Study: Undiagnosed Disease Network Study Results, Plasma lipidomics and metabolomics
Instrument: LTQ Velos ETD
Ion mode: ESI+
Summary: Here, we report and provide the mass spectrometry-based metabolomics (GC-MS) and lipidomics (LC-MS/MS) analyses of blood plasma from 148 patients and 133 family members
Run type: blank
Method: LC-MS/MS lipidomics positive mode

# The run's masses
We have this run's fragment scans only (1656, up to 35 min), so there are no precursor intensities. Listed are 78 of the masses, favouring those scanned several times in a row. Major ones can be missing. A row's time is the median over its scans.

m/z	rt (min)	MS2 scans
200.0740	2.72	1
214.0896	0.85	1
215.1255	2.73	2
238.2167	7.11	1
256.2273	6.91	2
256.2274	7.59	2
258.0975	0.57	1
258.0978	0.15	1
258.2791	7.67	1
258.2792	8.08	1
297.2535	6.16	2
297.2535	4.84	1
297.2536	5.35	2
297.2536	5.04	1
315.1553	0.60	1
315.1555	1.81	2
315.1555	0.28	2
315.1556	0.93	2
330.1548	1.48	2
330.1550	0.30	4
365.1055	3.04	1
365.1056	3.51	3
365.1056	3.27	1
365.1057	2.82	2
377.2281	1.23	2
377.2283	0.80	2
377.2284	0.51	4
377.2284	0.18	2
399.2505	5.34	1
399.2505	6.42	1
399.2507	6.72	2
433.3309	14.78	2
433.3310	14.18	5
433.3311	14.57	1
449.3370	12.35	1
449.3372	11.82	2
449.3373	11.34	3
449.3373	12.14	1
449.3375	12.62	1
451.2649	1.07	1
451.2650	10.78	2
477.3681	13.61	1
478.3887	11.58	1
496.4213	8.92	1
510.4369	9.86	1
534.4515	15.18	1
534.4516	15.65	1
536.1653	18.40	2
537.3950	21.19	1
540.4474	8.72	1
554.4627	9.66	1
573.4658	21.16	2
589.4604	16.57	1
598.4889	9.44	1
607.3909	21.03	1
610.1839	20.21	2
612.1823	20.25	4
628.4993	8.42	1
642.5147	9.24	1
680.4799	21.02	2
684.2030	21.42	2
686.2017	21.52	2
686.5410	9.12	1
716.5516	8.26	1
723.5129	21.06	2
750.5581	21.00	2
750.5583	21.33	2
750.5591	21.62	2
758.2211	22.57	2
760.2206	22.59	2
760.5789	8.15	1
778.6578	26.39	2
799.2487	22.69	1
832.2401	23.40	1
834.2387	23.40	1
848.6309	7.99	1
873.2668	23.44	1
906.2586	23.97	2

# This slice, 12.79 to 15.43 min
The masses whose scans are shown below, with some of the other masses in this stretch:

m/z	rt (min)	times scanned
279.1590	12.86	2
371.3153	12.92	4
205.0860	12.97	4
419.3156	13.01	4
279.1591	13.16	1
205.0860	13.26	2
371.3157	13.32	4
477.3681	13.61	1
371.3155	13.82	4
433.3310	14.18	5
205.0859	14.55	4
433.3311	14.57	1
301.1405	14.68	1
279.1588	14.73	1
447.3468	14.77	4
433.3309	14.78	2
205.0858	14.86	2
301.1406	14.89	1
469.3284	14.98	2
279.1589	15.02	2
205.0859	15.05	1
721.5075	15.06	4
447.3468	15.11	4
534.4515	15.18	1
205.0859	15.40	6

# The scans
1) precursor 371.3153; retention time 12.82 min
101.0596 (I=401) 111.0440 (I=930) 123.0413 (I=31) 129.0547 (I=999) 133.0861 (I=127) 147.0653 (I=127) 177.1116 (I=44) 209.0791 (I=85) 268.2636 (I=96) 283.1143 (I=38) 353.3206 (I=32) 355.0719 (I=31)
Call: Tentatively Di(2-ethylhexyl) adipate, CCCCC(CC)COC(=O)CCCCC(=O)OCC(CC)CCCC (C22H42O4, [M+H]+). (p = 0.66). Class: Fatty Acyls.
Structure candidates for C22H42O4 [M+H]+, most likely first:
  Di(2-ethylhexyl) adipate, CCCCC(CC)COC(=O)CCCCC(=O)OCC(CC)CCCC: 66%
  Dioctyl adipate, CCCCCCCCOC(=O)CCCCC(=O)OCCCCCCCC: 11%
  none of these: 23%
Peak assignments:
  147.0653 C6H11O4+
  129.0547 C6H9O3+
  111.0440 C6H7O2+
  101.0596 C5H9O2+

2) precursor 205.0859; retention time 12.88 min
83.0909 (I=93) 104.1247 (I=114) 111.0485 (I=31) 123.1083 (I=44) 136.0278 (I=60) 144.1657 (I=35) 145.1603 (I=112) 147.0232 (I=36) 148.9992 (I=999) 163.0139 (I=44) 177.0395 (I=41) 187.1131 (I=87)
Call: Tentative composition C12H13O3+. This scan alone may not settle the call. Some main peaks are unassigned, so the spectrum may be mixed.

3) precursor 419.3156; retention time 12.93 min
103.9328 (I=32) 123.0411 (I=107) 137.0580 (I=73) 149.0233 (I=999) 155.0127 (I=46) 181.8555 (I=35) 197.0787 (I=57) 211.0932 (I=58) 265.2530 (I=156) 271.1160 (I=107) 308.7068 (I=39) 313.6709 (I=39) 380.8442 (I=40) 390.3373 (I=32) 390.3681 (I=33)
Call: Tentative composition C26H43O4+. (p = 0.79). Class: Benzene and substituted derivatives.
Peak assignments:
  265.2530 C18H33O+
  149.0233 C8H5O3+

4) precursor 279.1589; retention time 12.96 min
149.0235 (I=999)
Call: Likely formula C16H22O4 ([M+H]+, ion C16H23O4+). (p = 0.87). Class: Benzene and substituted derivatives.
Structure candidates for C16H22O4 [M+H]+, most likely first:
  Dibutyl phthalate, CCCCOC(=O)c1ccccc1C(=O)OCCCC: 26%
  Diisobutyl phthalate, CC(C)COC(=O)c1ccccc1C(=O)OCC(C)C: 7%
  Octyl hydrogen phthalate, CCCCCCCCOC(=O)c1ccccc1C(=O)O: 5%
  none of these: 62%
Peak assignments:
  149.0235 C8H5O3+

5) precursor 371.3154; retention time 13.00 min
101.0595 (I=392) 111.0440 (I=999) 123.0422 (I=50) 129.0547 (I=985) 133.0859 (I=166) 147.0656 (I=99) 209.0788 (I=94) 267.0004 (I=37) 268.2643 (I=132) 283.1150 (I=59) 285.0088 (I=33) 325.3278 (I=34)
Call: Tentatively Di(2-ethylhexyl) adipate, CCCCC(CC)COC(=O)CCCCC(=O)OCC(CC)CCCC (C22H42O4, [M+H]+). (p = 0.66). Class: Fatty Acyls.
Structure candidates for C22H42O4 [M+H]+, most likely first:
  Di(2-ethylhexyl) adipate, CCCCC(CC)COC(=O)CCCCC(=O)OCC(CC)CCCC: 66%
  Dioctyl adipate, CCCCCCCCOC(=O)CCCCC(=O)OCCCCCCCC: 11%
  none of these: 23%
Peak assignments:
  147.0656 C6H11O4+
  129.0547 C6H9O3+
  111.0440 C6H7O2+
  101.0595 C5H9O2+

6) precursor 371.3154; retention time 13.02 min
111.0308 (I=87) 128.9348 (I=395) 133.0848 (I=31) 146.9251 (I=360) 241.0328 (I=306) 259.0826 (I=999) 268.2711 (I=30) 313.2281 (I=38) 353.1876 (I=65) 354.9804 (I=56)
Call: The ion is C22H43O4+. This scan alone may not settle the call. Some main peaks are unassigned, so the spectrum may be mixed.

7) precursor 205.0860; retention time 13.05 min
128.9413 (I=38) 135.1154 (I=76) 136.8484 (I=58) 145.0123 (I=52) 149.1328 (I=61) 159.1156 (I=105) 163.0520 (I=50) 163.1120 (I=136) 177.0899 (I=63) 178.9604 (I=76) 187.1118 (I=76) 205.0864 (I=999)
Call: Tentative composition C12H13O3+. This scan alone may not settle the call.

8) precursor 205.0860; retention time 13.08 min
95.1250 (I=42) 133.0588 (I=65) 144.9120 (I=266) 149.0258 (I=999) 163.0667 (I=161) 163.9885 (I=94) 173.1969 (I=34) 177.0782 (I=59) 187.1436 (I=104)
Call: Tentative composition C12H13O3+. This scan alone may not settle the call. Some main peaks are unassigned, so the spectrum may be mixed.

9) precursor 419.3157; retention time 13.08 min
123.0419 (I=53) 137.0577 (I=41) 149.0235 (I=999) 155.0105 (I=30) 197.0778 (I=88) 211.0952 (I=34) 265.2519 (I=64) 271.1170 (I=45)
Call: Tentatively Diisononyl phthalate, CC(C)CCCCCCOC(=O)c1ccccc1C(=O)OCCCCCCC(C)C or a related isomer (C26H42O4, [M+H]+). (p = 0.62). Class: Benzene and substituted derivatives.
Peak assignments:
  265.2519 C18H33O+
  149.0235 C8H5O3+

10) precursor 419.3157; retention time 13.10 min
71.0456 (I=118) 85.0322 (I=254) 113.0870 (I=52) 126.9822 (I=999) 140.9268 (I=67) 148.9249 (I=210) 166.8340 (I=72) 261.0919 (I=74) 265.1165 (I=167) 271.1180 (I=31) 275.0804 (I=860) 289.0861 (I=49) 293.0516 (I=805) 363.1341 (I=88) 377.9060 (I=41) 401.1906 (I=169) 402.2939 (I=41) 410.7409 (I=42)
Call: The ion is C26H43O4+. This scan alone may not settle the call. Some main peaks are unassigned, so the spectrum may be mixed.

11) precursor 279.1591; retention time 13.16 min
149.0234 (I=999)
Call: Likely formula C16H22O4 ([M+H]+, ion C16H23O4+). (p = 0.88). Class: Benzene and substituted derivatives. This scan alone may not settle the call.
Peak assignments:
  149.0234 C8H5O3+

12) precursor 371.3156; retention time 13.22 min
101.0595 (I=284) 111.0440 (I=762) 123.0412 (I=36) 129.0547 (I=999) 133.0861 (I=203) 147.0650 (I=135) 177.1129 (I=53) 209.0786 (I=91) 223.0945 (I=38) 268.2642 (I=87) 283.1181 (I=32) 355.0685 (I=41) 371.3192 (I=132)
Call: Tentatively Di(2-ethylhexyl) adipate, CCCCC(CC)COC(=O)CCCCC(=O)OCC(CC)CCCC (C22H42O4, [M+H]+). (p = 0.67). Class: Fatty Acyls.
Structure candidates for C22H42O4 [M+H]+, most likely first:
  Di(2-ethylhexyl) adipate, CCCCC(CC)COC(=O)CCCCC(=O)OCC(CC)CCCC: 67%
  Dioctyl adipate, CCCCCCCCOC(=O)CCCCC(=O)OCCCCCCCC: 11%
  none of these: 22%
Peak assignments:
  371.3192 C22H43O4+ precursor
  147.0650 C6H11O4+
  129.0547 C6H9O3+
  111.0440 C6H7O2+
  101.0595 C5H9O2+

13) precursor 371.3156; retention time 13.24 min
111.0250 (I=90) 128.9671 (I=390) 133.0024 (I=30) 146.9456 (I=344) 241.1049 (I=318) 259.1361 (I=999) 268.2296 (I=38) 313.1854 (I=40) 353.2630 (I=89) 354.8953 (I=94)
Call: The ion is C22H43O4+. This scan alone may not settle the call. Some main peaks are unassigned, so the spectrum may be mixed.

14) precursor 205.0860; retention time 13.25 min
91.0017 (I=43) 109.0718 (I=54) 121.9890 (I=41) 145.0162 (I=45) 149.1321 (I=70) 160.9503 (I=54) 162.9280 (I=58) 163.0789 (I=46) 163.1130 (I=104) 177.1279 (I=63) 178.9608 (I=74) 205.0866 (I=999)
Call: The ion is C12H13O3+. This scan alone may not settle the call.

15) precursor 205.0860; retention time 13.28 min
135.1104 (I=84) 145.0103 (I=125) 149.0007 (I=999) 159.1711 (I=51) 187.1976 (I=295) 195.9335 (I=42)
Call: The ion is C12H13O3+. This scan alone may not settle the call. Some main peaks are unassigned, so the spectrum may be mixed.

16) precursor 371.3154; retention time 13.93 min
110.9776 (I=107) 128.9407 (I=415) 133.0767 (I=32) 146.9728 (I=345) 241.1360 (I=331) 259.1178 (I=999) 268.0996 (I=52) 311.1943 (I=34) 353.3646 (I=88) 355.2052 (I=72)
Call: The ion is C22H43O4+. This scan alone may not settle the call. Some main peaks are unassigned, so the spectrum may be mixed.

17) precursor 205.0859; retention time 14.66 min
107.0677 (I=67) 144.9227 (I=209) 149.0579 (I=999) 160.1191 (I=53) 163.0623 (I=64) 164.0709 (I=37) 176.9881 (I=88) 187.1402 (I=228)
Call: Tentative composition C12H13O3+. This scan alone may not settle the call. Some main peaks are unassigned, so the spectrum may be mixed.

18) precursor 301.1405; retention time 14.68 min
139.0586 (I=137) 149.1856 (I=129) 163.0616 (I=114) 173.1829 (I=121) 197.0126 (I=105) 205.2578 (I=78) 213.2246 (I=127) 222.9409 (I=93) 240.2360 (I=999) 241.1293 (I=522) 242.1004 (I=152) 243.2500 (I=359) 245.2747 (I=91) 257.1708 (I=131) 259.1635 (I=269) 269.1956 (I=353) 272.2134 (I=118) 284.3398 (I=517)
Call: Tentative composition C16H22NaO4+. This scan alone may not settle the call. Some main peaks are unassigned, so the spectrum may be mixed.

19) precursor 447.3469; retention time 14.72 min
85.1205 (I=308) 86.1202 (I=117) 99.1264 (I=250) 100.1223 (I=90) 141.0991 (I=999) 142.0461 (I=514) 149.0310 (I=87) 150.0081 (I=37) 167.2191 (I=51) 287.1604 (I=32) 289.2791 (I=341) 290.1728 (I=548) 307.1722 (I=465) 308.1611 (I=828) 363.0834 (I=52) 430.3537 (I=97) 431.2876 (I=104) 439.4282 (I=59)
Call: Tentative composition C28H47O4+. Some main peaks are unassigned, so the spectrum may be mixed.

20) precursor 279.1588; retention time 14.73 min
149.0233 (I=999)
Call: Likely formula C16H22O4 ([M+H]+, ion C16H23O4+). (p = 0.75). Class: Benzene and substituted derivatives. This scan alone may not settle the call.
Structure candidates for C16H22O4 [M+H]+, most likely first:
  Dibutyl phthalate, CCCCOC(=O)c1ccccc1C(=O)OCCCC: 23%
  Diisobutyl phthalate, CC(C)COC(=O)c1ccccc1C(=O)OCC(C)C: 6%
  Octyl hydrogen phthalate, CCCCCCCCOC(=O)c1ccccc1C(=O)O: 6%
  none of these: 65%
Peak assignments:
  149.0233 C8H5O3+

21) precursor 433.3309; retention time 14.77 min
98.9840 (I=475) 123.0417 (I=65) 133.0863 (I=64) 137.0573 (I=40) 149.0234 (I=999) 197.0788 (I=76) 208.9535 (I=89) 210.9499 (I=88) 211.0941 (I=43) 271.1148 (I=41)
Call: Tentative composition C27H45O4+. (p = 0.58).
Structure candidates for C27H44O4 [M+H]+, most likely first:
  2-O-decyl 1-O-nonyl benzene-1,2-dicarboxylate, CCCCCCCCCCOC(=O)c1ccccc1C(=O)OCCCCCCCCC: 16%
  none of these: 84%
Peak assignments:
  149.0234 C8H5O3+

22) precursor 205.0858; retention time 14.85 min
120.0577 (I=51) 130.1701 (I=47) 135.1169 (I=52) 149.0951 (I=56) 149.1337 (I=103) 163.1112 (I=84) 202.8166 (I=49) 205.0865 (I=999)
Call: Tentative composition C12H13O3+. This scan alone may not settle the call.

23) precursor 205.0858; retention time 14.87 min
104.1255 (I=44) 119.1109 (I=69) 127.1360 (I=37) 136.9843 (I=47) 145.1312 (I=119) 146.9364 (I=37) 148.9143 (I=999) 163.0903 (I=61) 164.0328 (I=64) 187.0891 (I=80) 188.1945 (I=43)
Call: Tentative composition C12H13O3+. This scan alone may not settle the call. Some main peaks are unassigned, so the spectrum may be mixed.

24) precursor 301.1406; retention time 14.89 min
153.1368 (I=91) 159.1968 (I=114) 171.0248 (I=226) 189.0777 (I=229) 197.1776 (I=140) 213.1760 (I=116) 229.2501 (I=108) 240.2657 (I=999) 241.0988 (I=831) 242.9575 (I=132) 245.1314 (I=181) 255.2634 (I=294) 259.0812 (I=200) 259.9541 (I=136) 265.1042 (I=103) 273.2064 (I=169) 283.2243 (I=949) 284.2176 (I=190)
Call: Tentative composition C16H22NaO4+. This scan alone may not settle the call. Some main peaks are unassigned, so the spectrum may be mixed.

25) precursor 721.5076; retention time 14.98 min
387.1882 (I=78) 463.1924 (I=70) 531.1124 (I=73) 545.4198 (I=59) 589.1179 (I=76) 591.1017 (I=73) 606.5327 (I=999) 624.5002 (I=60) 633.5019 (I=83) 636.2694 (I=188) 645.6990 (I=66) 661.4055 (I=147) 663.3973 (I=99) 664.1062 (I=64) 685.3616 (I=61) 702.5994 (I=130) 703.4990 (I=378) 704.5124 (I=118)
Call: Tentative formulas, best first: C42H70N2NaO6+ 0.12. Precursor loses H2O to 703.4990.

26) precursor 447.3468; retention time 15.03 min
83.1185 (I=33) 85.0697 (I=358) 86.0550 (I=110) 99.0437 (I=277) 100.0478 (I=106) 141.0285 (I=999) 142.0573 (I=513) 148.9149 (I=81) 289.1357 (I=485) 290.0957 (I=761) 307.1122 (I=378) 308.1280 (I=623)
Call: Tentative composition C28H47O4+. This scan alone may not settle the call. Some main peaks are unassigned, so the spectrum may be mixed.

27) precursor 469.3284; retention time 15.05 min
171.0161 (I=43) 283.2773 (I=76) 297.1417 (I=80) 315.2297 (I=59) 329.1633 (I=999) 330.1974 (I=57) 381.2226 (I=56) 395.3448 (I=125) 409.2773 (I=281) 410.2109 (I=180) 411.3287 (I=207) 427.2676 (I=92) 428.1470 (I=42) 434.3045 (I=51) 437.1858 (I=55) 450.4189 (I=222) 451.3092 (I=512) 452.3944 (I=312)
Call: Tentative composition C28H46NaO4+. This ion alone may not settle the call.

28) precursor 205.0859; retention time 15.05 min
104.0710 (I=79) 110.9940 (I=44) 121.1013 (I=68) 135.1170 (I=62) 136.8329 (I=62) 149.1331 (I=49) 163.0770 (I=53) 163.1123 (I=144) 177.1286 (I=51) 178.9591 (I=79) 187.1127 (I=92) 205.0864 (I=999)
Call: Tentative composition C12H13O3+. This scan alone may not settle the call.

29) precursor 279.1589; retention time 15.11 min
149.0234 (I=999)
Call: Likely formula C16H22O4 ([M+H]+, ion C16H23O4+). (p = 0.79). Class: Benzene and substituted derivatives. This scan alone may not settle the call.
Structure candidates for C16H22O4 [M+H]+, most likely first:
  Dibutyl phthalate, CCCCOC(=O)c1ccccc1C(=O)OCCCC: 29%
  Octyl hydrogen phthalate, CCCCCCCCOC(=O)c1ccccc1C(=O)O: 4%
  Diisobutyl phthalate, CC(C)COC(=O)c1ccccc1C(=O)OCC(C)C: 4%
  none of these: 63%
Peak assignments:
  149.0234 C8H5O3+

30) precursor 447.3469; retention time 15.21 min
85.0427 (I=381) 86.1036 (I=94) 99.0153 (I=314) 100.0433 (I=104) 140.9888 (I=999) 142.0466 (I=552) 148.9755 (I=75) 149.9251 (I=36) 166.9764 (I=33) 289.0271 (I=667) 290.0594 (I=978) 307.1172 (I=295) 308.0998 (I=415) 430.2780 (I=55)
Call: Tentative composition C28H47O4+. This scan alone may not settle the call. Some main peaks are unassigned, so the spectrum may be mixed.

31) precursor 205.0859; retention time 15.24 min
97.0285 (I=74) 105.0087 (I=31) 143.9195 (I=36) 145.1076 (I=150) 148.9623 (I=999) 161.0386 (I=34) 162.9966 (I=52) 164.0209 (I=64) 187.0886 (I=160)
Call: Tentative composition C12H13O3+. This scan alone may not settle the call. Some main peaks are unassigned, so the spectrum may be mixed.

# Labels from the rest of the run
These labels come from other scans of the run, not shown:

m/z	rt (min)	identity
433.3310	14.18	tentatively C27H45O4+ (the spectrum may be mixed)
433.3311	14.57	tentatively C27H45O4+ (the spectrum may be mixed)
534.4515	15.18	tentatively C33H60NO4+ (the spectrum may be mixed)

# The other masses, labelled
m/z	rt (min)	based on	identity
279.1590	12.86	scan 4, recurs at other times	probably C16H22O4 [M+H]+ (perhaps background, or a peak's tail)
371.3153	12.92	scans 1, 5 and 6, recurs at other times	tentatively Di(2-ethylhexyl) adipate, C22H42O4 [M+H]+, usually a lab contaminant (perhaps background, or a peak's tail)
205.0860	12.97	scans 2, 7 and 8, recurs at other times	tentatively C12H13O3+ (the spectrum may be mixed) (perhaps background, or a peak's tail)
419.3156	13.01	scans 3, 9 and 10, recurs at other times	tentatively Diisononyl phthalate or an isomer, C26H42O4 [M+H]+, usually a lab contaminant (perhaps background, or a peak's tail)
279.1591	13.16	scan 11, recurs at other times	probably C16H22O4 [M+H]+ (perhaps background, or a peak's tail)
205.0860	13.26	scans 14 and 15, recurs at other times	probably C12H13O3+ (perhaps background, or a peak's tail)
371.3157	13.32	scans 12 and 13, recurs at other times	tentatively Di(2-ethylhexyl) adipate, C22H42O4 [M+H]+, usually a lab contaminant (perhaps background, or a peak's tail)
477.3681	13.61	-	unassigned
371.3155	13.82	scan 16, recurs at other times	probably C22H43O4+ (the spectrum may be mixed) (perhaps background, or a peak's tail)
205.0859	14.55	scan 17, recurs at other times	tentatively C12H13O3+ (the spectrum may be mixed) (perhaps background, or a peak's tail)
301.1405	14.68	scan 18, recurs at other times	tentatively C16H22NaO4+ (the spectrum may be mixed) (perhaps background, or a peak's tail)
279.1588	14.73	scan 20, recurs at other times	probably C16H22O4 [M+H]+ (perhaps background, or a peak's tail)
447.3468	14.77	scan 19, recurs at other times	tentatively C28H47O4+ (the spectrum may be mixed) (perhaps background, or a peak's tail)
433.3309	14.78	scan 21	tentatively C27H45O4+
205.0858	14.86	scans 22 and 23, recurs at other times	tentatively C12H13O3+ (perhaps background, or a peak's tail)
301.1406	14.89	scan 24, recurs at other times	tentatively C16H22NaO4+ (the spectrum may be mixed) (perhaps background, or a peak's tail)
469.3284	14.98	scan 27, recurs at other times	tentatively C28H46NaO4+ (perhaps background, or a peak's tail)
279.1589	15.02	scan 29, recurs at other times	probably C16H22O4 [M+H]+ (perhaps background, or a peak's tail)
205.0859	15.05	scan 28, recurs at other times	tentatively C12H13O3+ (perhaps background, or a peak's tail)
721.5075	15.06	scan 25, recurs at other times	unassigned (perhaps background, or a peak's tail)
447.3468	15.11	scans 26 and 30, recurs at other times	tentatively C28H47O4+ (the spectrum may be mixed) (perhaps background, or a peak's tail)
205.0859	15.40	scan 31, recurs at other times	tentatively C12H13O3+ (the spectrum may be mixed) (perhaps background, or a peak's tail)